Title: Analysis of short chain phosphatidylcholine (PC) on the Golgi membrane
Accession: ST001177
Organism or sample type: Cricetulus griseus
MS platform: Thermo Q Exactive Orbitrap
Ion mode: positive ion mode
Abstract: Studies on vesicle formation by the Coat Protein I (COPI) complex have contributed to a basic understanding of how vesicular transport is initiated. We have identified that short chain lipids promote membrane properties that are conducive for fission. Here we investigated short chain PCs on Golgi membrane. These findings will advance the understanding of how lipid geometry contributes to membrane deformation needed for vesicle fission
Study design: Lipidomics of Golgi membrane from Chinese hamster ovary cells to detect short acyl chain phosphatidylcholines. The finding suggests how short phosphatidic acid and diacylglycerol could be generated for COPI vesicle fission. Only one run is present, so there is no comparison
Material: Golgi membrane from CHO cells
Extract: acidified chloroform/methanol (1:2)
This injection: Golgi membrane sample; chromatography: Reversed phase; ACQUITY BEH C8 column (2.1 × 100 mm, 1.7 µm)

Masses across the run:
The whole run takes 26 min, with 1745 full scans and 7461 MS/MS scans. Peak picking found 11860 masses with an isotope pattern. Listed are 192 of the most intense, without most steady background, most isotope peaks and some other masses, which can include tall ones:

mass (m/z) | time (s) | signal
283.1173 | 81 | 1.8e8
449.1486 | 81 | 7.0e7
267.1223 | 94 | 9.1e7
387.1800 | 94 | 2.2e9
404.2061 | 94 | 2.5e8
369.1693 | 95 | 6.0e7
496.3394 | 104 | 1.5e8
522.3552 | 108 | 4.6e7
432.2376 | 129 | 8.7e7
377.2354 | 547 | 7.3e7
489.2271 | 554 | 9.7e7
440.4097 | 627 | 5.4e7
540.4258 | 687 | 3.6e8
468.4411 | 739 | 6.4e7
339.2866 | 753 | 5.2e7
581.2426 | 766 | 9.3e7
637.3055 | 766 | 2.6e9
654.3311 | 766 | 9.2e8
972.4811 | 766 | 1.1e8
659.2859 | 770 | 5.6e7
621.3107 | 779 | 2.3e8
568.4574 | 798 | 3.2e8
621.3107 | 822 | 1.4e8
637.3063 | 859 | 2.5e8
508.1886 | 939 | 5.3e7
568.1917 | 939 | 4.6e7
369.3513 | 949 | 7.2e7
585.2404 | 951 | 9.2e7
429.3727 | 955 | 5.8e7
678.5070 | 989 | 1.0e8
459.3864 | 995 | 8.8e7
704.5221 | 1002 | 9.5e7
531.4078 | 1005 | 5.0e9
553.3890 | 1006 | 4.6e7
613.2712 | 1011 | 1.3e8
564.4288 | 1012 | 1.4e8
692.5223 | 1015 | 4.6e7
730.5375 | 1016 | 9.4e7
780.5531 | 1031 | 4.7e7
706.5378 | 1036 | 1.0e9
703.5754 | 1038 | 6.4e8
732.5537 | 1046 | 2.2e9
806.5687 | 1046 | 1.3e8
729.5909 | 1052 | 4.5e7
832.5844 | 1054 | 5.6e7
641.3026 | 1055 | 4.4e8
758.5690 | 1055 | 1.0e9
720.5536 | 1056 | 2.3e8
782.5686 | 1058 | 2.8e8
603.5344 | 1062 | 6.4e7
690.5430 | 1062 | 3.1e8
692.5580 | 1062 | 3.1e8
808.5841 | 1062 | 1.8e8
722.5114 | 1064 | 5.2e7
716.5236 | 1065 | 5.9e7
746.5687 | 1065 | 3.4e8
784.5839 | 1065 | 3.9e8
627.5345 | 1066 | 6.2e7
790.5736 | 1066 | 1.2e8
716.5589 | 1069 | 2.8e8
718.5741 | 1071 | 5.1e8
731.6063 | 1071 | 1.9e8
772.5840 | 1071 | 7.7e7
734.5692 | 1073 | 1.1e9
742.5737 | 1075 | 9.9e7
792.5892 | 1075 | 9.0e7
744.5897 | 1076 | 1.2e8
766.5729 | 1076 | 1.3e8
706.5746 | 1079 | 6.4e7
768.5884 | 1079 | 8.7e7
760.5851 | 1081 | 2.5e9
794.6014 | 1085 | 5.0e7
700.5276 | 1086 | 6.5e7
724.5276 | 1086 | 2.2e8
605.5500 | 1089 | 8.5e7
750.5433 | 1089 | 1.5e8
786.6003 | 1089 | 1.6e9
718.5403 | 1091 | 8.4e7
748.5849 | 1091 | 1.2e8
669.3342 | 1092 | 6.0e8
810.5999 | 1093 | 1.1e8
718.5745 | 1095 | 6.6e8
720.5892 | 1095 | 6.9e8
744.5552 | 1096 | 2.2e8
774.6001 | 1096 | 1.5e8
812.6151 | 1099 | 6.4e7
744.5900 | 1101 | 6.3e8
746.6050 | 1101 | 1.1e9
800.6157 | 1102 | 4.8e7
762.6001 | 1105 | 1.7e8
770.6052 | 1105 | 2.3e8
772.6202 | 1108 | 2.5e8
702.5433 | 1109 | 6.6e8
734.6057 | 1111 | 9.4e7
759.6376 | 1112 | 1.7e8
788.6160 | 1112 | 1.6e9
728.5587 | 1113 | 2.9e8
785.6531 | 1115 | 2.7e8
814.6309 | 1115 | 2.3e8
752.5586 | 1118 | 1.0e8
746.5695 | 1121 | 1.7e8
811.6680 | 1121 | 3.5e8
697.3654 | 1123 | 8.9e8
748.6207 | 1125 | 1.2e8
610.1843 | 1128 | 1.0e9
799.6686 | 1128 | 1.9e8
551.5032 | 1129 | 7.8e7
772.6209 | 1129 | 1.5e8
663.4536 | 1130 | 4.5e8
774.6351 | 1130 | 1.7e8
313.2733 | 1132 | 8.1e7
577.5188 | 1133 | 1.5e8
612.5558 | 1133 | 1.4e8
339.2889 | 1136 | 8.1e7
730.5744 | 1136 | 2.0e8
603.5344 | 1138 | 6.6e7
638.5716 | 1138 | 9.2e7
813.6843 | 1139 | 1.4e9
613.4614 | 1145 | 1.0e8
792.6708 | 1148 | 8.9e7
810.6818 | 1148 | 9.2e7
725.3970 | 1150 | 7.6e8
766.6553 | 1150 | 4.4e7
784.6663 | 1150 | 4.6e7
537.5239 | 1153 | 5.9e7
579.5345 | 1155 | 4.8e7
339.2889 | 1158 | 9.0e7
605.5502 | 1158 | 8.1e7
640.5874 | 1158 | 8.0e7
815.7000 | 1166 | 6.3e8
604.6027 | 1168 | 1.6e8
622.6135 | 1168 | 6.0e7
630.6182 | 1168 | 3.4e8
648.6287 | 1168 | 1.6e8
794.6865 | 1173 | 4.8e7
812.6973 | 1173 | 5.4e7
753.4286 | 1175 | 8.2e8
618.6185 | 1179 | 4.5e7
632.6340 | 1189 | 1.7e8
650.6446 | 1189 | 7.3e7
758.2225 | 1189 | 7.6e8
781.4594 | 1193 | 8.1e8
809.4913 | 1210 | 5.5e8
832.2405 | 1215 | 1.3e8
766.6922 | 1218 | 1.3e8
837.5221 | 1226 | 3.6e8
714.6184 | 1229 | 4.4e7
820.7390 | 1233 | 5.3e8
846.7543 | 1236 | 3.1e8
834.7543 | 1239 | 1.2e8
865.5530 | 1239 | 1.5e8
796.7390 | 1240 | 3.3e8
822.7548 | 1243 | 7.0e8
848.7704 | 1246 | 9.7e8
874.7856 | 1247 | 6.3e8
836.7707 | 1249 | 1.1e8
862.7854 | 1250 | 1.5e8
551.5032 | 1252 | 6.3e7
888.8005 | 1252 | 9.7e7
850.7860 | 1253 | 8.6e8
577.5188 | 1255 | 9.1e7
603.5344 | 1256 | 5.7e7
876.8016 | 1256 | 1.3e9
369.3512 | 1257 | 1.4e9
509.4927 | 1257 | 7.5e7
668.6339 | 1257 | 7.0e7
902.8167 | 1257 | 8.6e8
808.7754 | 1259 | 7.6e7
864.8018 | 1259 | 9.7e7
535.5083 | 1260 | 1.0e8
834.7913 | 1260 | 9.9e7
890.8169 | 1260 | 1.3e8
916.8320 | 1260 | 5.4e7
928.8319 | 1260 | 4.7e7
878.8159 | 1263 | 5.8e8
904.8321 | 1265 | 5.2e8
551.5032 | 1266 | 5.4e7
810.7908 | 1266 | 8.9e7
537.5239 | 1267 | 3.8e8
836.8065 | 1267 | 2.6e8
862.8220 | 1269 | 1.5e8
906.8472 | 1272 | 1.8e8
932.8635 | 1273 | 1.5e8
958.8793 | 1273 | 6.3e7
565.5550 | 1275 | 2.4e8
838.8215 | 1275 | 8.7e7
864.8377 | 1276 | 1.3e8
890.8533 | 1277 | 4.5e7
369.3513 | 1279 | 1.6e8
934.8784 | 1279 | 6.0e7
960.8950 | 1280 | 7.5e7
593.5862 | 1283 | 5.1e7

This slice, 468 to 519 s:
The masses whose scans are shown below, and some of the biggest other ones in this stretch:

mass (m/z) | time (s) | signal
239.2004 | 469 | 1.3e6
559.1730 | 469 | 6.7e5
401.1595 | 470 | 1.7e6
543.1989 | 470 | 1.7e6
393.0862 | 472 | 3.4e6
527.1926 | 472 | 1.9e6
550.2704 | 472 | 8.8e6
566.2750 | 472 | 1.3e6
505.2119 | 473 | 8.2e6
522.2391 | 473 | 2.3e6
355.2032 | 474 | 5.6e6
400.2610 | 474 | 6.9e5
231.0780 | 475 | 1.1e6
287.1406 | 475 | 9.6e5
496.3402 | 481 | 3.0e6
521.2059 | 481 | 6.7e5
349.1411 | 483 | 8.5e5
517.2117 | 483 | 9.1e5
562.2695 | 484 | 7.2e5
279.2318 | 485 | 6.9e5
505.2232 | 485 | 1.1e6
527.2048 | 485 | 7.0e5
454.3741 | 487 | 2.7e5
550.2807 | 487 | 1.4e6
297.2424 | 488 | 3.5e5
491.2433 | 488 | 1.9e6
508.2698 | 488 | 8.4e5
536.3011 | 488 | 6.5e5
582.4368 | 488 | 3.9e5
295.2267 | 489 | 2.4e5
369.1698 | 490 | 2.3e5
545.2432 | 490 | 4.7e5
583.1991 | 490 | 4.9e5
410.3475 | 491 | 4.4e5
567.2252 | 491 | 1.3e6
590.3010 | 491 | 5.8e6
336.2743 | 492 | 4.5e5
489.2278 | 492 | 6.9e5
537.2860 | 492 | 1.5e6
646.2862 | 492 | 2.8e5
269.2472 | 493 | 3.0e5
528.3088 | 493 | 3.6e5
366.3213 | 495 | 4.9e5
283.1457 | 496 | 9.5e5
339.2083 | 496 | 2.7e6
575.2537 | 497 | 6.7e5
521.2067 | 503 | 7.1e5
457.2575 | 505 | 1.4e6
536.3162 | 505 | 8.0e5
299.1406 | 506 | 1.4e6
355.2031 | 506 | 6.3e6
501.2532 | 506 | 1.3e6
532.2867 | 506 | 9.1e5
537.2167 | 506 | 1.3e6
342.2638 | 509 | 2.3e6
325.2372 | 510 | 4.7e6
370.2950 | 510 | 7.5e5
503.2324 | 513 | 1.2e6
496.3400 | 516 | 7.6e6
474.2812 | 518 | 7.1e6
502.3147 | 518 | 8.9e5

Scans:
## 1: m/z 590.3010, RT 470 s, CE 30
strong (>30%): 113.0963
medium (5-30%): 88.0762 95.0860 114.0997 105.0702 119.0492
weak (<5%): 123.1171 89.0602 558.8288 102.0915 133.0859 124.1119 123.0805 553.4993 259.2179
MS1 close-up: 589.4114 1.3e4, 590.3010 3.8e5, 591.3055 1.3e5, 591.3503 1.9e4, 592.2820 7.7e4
Tentative formulas, best first: C24H48NO15+, score 0.77. If C24H48NO15+: assigned product ions: 119.0492 C8H7O+, 113.0963 C7H13O+, 105.0702 C8H9+, 95.0860 C7H11+. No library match.

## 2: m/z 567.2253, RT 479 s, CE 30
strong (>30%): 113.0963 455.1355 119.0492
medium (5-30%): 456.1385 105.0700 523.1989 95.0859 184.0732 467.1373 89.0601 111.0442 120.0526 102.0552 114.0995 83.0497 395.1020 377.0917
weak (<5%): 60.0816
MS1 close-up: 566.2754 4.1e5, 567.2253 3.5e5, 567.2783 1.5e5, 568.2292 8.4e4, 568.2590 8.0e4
Low-mass fragments fit 113.0963 C7H13O+, 111.0442 C6H7O2+, 105.0700 C8H9+, 102.0552 C4H8NO2+, 95.0859 C7H11+, 89.0601 C4H9O2+, 83.0497 C5H7O+. Formula: undetermined. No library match.

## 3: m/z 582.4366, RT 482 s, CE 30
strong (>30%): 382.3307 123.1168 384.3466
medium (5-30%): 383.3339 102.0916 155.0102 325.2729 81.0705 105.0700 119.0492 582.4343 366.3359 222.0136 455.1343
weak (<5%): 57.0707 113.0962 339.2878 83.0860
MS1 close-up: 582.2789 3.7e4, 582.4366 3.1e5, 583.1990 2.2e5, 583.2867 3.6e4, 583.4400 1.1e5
Tentative composition C33H60NO7+.

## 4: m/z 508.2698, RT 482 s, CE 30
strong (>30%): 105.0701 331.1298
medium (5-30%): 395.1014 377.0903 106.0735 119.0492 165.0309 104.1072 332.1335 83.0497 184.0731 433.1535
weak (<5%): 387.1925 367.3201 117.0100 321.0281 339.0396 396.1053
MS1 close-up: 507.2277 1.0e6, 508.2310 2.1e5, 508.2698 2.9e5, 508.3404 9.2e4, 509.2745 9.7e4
Low-mass fragments fit 105.0701 C8H9+, 104.1072 C5H14NO+, 83.0497 C5H7O+. Formula: undetermined. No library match. The spectrum may be mixed.

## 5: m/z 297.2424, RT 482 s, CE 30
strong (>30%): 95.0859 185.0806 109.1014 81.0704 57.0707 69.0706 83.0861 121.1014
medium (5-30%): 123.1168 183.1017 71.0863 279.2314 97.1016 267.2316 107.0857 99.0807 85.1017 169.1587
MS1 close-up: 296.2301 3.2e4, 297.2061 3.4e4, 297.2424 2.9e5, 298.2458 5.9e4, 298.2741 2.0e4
Ion formula C18H33O3+; adduct and structure open. Confidence 0.99.
Fragment ions:
57.0707 C4H9+
69.0706 C5H9+
71.0863 C5H11+
81.0704 C6H9+
83.0861 C6H11+
85.1017 C6H13+
95.0859 C7H11+
97.1016 C7H13+
99.0807 C6H11O+
107.0857 C8H11+
109.1014 C8H13+
121.1014 C9H13+
169.1587 C11H21O+
183.1017 C10H15O3+
267.2316 C17H31O2+ loss of CH2O
279.2314 C18H31O2+ loss of H2O

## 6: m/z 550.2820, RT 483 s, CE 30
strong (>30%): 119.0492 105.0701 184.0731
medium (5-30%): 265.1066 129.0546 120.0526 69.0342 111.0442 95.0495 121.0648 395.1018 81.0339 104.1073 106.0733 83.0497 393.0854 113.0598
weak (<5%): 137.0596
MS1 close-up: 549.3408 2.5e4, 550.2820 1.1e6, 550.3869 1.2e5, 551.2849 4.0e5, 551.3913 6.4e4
Low-mass fragments fit 129.0546 C6H9O3+, 121.0648 C8H9O+, 113.0598 C6H9O2+, 111.0442 C6H7O2+, 105.0701 C8H9+, 104.1073 C5H14NO+, 95.0495 C6H7O+, 83.0497 C5H7O+, 81.0339 C5H5O+, 69.0342 C4H5O+. Formula: undetermined. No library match.

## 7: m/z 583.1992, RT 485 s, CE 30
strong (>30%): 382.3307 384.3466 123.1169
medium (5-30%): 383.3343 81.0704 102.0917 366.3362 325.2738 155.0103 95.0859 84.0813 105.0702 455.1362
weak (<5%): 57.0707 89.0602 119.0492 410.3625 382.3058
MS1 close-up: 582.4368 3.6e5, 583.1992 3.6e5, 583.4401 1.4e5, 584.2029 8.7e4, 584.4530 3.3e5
Low-mass fragments fit 105.0702 C8H9+, 102.0917 C5H12NO+, 95.0859 C7H11+, 84.0813 C5H10N+, 81.0704 C6H9+. Formula: undetermined. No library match. The spectrum may be mixed.

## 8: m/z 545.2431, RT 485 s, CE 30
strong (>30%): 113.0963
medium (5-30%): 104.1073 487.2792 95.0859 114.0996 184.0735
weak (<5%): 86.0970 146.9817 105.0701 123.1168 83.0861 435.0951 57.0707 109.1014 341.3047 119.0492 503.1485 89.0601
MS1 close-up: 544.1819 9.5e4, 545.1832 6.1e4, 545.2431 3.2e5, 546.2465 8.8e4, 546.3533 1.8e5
Low-mass fragments fit 113.0963 C7H13O+, 104.1073 C5H14NO+, 95.0859 C7H11+. Tentative formulas, best first: C35H33N2O4+, score 0.27. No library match.

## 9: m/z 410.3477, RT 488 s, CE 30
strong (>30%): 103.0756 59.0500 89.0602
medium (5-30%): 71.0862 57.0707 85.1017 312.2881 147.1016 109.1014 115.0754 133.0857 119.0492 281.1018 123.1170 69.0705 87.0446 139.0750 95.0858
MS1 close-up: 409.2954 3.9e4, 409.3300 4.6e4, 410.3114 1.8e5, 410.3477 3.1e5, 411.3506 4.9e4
Low-mass fragments fit 147.1016 C7H15O3+, 115.0754 C6H11O2+, 109.1014 C8H13+, 103.0756 C5H11O2+, 95.0858 C7H11+, 89.0602 C4H9O2+, 87.0446 C4H7O2+, 85.1017 C6H13+, 71.0862 C5H11+, 69.0705 C5H9+. Formula: undetermined. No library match.

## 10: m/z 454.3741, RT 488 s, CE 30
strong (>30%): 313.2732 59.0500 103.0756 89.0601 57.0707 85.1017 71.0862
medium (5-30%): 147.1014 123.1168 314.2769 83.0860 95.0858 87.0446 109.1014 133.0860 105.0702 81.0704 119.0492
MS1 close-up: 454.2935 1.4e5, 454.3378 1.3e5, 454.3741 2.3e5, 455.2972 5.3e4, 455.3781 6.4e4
Low-mass fragments fit 133.0860 C6H13O3+, 109.1014 C8H13+, 105.0702 C8H9+, 103.0756 C5H11O2+, 95.0858 C7H11+, 89.0601 C4H9O2+, 87.0446 C4H7O2+, 85.1017 C6H13+, 83.0860 C6H11+, 81.0704 C6H9+, 71.0862 C5H11+. Formula: undetermined. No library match. The spectrum may be mixed.

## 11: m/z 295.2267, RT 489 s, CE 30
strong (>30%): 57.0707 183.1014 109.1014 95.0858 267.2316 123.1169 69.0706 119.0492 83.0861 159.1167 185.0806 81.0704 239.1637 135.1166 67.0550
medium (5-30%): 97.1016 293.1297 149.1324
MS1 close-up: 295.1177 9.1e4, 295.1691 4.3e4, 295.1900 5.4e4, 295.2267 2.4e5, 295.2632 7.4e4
C18H31O3+; most likely C18H30O3 as [M+H]+. No structure assigned. Confidence 0.91.
Fragment ions:
57.0707 C4H9+
67.0550 C5H7+
69.0706 C5H9+
81.0704 C6H9+
83.0861 C6H11+
95.0858 C7H11+
97.1016 C7H13+
109.1014 C8H13+
119.0492 C8H7O+
135.1166 C10H15+
149.1324 C11H17+
159.1167 C12H15+
183.1014 C10H15O3+
239.1637 C14H23O3+ loss of C4H8
267.2316 C17H31O2+ loss of CO

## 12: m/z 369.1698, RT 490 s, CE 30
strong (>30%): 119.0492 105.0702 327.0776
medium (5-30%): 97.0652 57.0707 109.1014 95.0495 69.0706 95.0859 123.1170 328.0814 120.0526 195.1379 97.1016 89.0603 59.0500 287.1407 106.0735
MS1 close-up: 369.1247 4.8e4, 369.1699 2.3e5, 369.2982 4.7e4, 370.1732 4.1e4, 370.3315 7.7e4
C22H25O5+; most likely C22H24O5 as [M+H]+. No structure assigned. Confidence 0.94.
Fragment ions:
57.0707 C4H9+
59.0500 C3H7O+
69.0706 C5H9+
95.0495 C6H7O+
95.0859 C7H11+
97.0652 C6H9O+
97.1016 C7H13+
105.0702 C8H9+
109.1014 C8H13+
119.0492 C8H7O+
195.1379 C12H19O2+

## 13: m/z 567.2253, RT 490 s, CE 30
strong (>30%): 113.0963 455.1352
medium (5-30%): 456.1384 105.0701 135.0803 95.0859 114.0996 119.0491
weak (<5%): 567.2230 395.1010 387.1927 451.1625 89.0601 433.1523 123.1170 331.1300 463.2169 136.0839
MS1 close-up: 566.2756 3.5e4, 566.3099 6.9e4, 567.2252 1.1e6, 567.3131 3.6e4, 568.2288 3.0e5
Low-mass fragments fit 135.0803 C9H11O+, 113.0963 C7H13O+, 105.0701 C8H9+, 95.0859 C7H11+. Formula: undetermined. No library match.

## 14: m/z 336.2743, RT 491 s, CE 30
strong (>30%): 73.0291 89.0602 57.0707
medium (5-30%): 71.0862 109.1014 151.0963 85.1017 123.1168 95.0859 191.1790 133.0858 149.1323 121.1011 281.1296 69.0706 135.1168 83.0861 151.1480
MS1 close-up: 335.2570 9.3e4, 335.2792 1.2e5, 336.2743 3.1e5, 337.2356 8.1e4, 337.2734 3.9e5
C17H38NO5+; most likely C17H34O5 as [M+NH4]+. No structure assigned. Confidence 0.89.
Fragment ions:
57.0707 C4H9+
69.0706 C5H9+
71.0862 C5H11+
73.0291 C3H5O2+
83.0861 C6H11+
85.1017 C6H13+
95.0859 C7H11+
109.1014 C8H13+
121.1011 C9H13+
135.1168 C10H15+
149.1323 C11H17+
151.0963 C6H15O4+
151.1480 C11H19+
191.1790 C14H23+
Possible structures for C17H34O5 [M+NH4]+ (probability):
CCCCCCCCCCOCCOCCOCCOC=O (in silico) 19%
other 81%

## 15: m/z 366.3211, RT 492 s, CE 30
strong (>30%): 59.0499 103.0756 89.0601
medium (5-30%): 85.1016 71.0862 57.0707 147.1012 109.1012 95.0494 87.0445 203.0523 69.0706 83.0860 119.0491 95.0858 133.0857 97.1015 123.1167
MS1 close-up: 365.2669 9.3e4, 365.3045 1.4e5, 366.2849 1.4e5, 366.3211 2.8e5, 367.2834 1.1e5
Low-mass fragments fit 109.1012 C8H13+, 103.0756 C5H11O2+, 97.1015 C7H13+, 95.0858 C7H11+, 95.0494 C6H7O+, 89.0601 C4H9O2+, 87.0445 C4H7O2+, 85.1016 C6H13+, 83.0860 C6H11+, 71.0862 C5H11+, 69.0706 C5H9+. Formula: undetermined. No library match.

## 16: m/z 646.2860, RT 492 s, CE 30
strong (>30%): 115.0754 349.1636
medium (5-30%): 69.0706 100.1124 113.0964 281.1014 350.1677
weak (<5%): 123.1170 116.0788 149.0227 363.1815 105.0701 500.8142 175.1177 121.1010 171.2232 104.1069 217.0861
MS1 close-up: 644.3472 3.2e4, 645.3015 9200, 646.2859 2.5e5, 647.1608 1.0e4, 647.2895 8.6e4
Tentative composition C33H44NO12+. Confidence 0.51.
Fragment ions:
69.0706 C5H9+
113.0964 C7H13O+
115.0754 C6H11O2+

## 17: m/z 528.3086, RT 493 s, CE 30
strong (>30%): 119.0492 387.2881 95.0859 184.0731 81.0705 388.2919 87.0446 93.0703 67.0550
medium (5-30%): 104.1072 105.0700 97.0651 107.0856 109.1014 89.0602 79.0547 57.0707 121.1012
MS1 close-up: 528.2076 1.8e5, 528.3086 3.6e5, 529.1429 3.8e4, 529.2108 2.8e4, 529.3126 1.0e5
Formula only (level 4): ion C27H47NO7P+; adduct uncertain.
Fragment ions:
57.0707 C4H9+
67.0550 C5H7+
79.0547 C6H7+
81.0705 C6H9+
87.0446 C4H7O2+
93.0703 C7H9+
95.0859 C7H11+
97.0651 C6H9O+
104.1072 C5H14NO+
105.0700 C8H9+
107.0856 C8H11+
109.1014 C8H13+
119.0492 C8H7O+
121.1012 C9H13+
184.0731 C5H15NO4P+

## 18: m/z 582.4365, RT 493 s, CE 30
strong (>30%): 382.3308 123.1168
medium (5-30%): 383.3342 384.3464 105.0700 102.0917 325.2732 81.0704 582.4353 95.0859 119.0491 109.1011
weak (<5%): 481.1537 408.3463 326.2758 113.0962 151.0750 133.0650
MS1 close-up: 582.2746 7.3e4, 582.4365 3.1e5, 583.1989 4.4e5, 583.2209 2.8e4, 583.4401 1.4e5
Tentative composition C33H60NO7+. The spectrum may be mixed.

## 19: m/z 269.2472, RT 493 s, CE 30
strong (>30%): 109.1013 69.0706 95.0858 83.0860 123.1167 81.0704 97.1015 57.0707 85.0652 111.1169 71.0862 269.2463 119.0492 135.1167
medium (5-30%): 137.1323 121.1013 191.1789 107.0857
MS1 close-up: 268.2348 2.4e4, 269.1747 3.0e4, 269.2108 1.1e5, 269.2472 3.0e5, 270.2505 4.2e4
Ion formula C17H33O2+; adduct and structure open. Confidence 1.00.
Fragment ions:
57.0707 C4H9+
69.0706 C5H9+
71.0862 C5H11+
81.0704 C6H9+
83.0860 C6H11+
85.0652 C5H9O+
95.0858 C7H11+
97.1015 C7H13+
107.0857 C8H11+
109.1013 C8H13+
111.1169 C8H15+
121.1013 C9H13+
135.1167 C10H15+
137.1323 C10H17+
191.1789 C14H23+
269.2463 C17H33O2+ (precursor)

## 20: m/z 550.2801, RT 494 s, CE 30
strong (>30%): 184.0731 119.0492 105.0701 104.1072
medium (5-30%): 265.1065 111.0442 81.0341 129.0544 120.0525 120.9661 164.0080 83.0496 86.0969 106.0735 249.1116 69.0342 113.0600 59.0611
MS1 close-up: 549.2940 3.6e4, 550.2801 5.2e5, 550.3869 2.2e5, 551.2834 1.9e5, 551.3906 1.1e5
Low-mass fragments fit 113.0600 C6H9O2+, 111.0442 C6H7O2+, 105.0701 C8H9+, 104.1072 C5H14NO+, 86.0969 C5H12N+, 83.0496 C5H7O+, 81.0341 C5H5O+, 69.0342 C4H5O+. Formula: undetermined. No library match.

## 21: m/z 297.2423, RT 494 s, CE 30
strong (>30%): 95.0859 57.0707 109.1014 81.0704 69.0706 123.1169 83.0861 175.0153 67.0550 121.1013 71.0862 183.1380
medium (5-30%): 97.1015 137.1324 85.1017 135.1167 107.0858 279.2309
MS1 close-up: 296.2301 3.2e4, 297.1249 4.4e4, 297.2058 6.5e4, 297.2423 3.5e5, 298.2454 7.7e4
Ion formula C18H33O3+; adduct and structure open. Confidence 0.99.
Fragment ions:
57.0707 C4H9+
67.0550 C5H7+
69.0706 C5H9+
71.0862 C5H11+
81.0704 C6H9+
83.0861 C6H11+
85.1017 C6H13+
95.0859 C7H11+
97.1015 C7H13+
107.0858 C8H11+
109.1014 C8H13+
121.1013 C9H13+
135.1167 C10H15+
137.1324 C10H17+
183.1380 C11H19O2+

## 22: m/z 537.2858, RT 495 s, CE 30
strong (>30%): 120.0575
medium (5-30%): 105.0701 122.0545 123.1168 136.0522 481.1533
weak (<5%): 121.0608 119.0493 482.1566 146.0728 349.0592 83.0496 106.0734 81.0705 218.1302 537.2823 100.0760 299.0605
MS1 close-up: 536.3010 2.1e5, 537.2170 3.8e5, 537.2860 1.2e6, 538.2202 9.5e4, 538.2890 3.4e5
Low-mass fragments fit 105.0701 C8H9+. Formula: undetermined. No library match.

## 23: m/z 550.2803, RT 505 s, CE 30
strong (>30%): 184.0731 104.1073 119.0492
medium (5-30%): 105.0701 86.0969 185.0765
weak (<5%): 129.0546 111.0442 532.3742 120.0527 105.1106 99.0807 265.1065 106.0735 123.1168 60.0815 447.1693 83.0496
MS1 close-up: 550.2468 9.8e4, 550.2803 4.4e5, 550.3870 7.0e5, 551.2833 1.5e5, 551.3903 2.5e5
Low-mass fragments fit 105.0701 C8H9+, 104.1073 C5H14NO+, 86.0969 C5H12N+. Formula: undetermined. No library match. The spectrum may be mixed.

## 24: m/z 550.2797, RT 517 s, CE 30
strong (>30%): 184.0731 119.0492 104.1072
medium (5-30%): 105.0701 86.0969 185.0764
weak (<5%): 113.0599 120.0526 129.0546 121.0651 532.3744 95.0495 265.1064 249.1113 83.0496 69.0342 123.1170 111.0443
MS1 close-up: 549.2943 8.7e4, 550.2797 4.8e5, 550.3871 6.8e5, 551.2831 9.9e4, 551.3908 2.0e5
Low-mass fragments fit 105.0701 C8H9+, 104.1072 C5H14NO+, 86.0969 C5H12N+. Formula: undetermined. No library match. The spectrum may be mixed.

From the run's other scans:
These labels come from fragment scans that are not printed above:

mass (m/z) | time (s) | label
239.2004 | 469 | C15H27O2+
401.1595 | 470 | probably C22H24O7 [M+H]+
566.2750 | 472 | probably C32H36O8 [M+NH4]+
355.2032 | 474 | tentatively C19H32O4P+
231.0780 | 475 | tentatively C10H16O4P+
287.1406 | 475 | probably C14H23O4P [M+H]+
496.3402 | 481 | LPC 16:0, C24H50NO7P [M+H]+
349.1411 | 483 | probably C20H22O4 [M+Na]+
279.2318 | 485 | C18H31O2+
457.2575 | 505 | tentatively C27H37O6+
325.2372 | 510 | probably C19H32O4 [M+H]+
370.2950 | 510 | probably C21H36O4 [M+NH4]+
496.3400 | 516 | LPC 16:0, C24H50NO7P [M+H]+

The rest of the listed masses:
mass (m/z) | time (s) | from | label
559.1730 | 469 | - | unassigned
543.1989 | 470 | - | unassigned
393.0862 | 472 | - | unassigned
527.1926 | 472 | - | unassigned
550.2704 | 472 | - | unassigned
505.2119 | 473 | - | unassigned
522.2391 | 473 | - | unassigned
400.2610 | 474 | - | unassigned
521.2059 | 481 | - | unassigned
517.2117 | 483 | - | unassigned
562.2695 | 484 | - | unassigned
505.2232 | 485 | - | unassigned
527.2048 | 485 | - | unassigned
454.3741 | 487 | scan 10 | unassigned
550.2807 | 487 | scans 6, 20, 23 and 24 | unassigned
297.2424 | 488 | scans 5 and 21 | C18H33O3+
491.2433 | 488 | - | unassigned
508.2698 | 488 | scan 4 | unassigned
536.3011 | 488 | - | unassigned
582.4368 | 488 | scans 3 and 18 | tentatively C33H60NO7+
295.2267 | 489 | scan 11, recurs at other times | probably C18H30O3 [M+H]+ (perhaps background, or a peak's tail)
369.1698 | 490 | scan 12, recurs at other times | probably C22H24O5 [M+H]+ (perhaps background, or a peak's tail)
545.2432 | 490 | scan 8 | unassigned
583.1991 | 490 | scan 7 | unassigned
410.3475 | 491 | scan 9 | unassigned
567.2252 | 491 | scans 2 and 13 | unassigned
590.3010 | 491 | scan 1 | unassigned
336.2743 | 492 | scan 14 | probably C17H34O5 [M+NH4]+
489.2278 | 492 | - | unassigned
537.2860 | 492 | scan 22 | unassigned
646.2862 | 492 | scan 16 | tentatively C33H44NO12+
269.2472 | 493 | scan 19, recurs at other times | C17H33O2+ (perhaps background, or a peak's tail)
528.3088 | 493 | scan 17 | C27H47NO7P+
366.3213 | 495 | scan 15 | unassigned
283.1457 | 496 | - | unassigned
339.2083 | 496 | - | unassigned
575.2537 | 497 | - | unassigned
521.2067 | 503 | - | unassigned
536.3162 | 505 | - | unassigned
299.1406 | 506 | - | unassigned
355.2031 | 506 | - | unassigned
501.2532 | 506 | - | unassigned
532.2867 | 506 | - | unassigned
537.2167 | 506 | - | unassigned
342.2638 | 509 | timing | probably [M+NH4]+ of the molecule that gives 325.2372 (C19H32O4)
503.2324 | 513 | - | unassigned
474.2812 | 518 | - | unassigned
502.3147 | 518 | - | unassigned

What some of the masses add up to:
- At 510 s, 2 masses probably come from one molecule, C19H32O4: 325.2372 [M+H]+ and 342.2638 [M+NH4]+.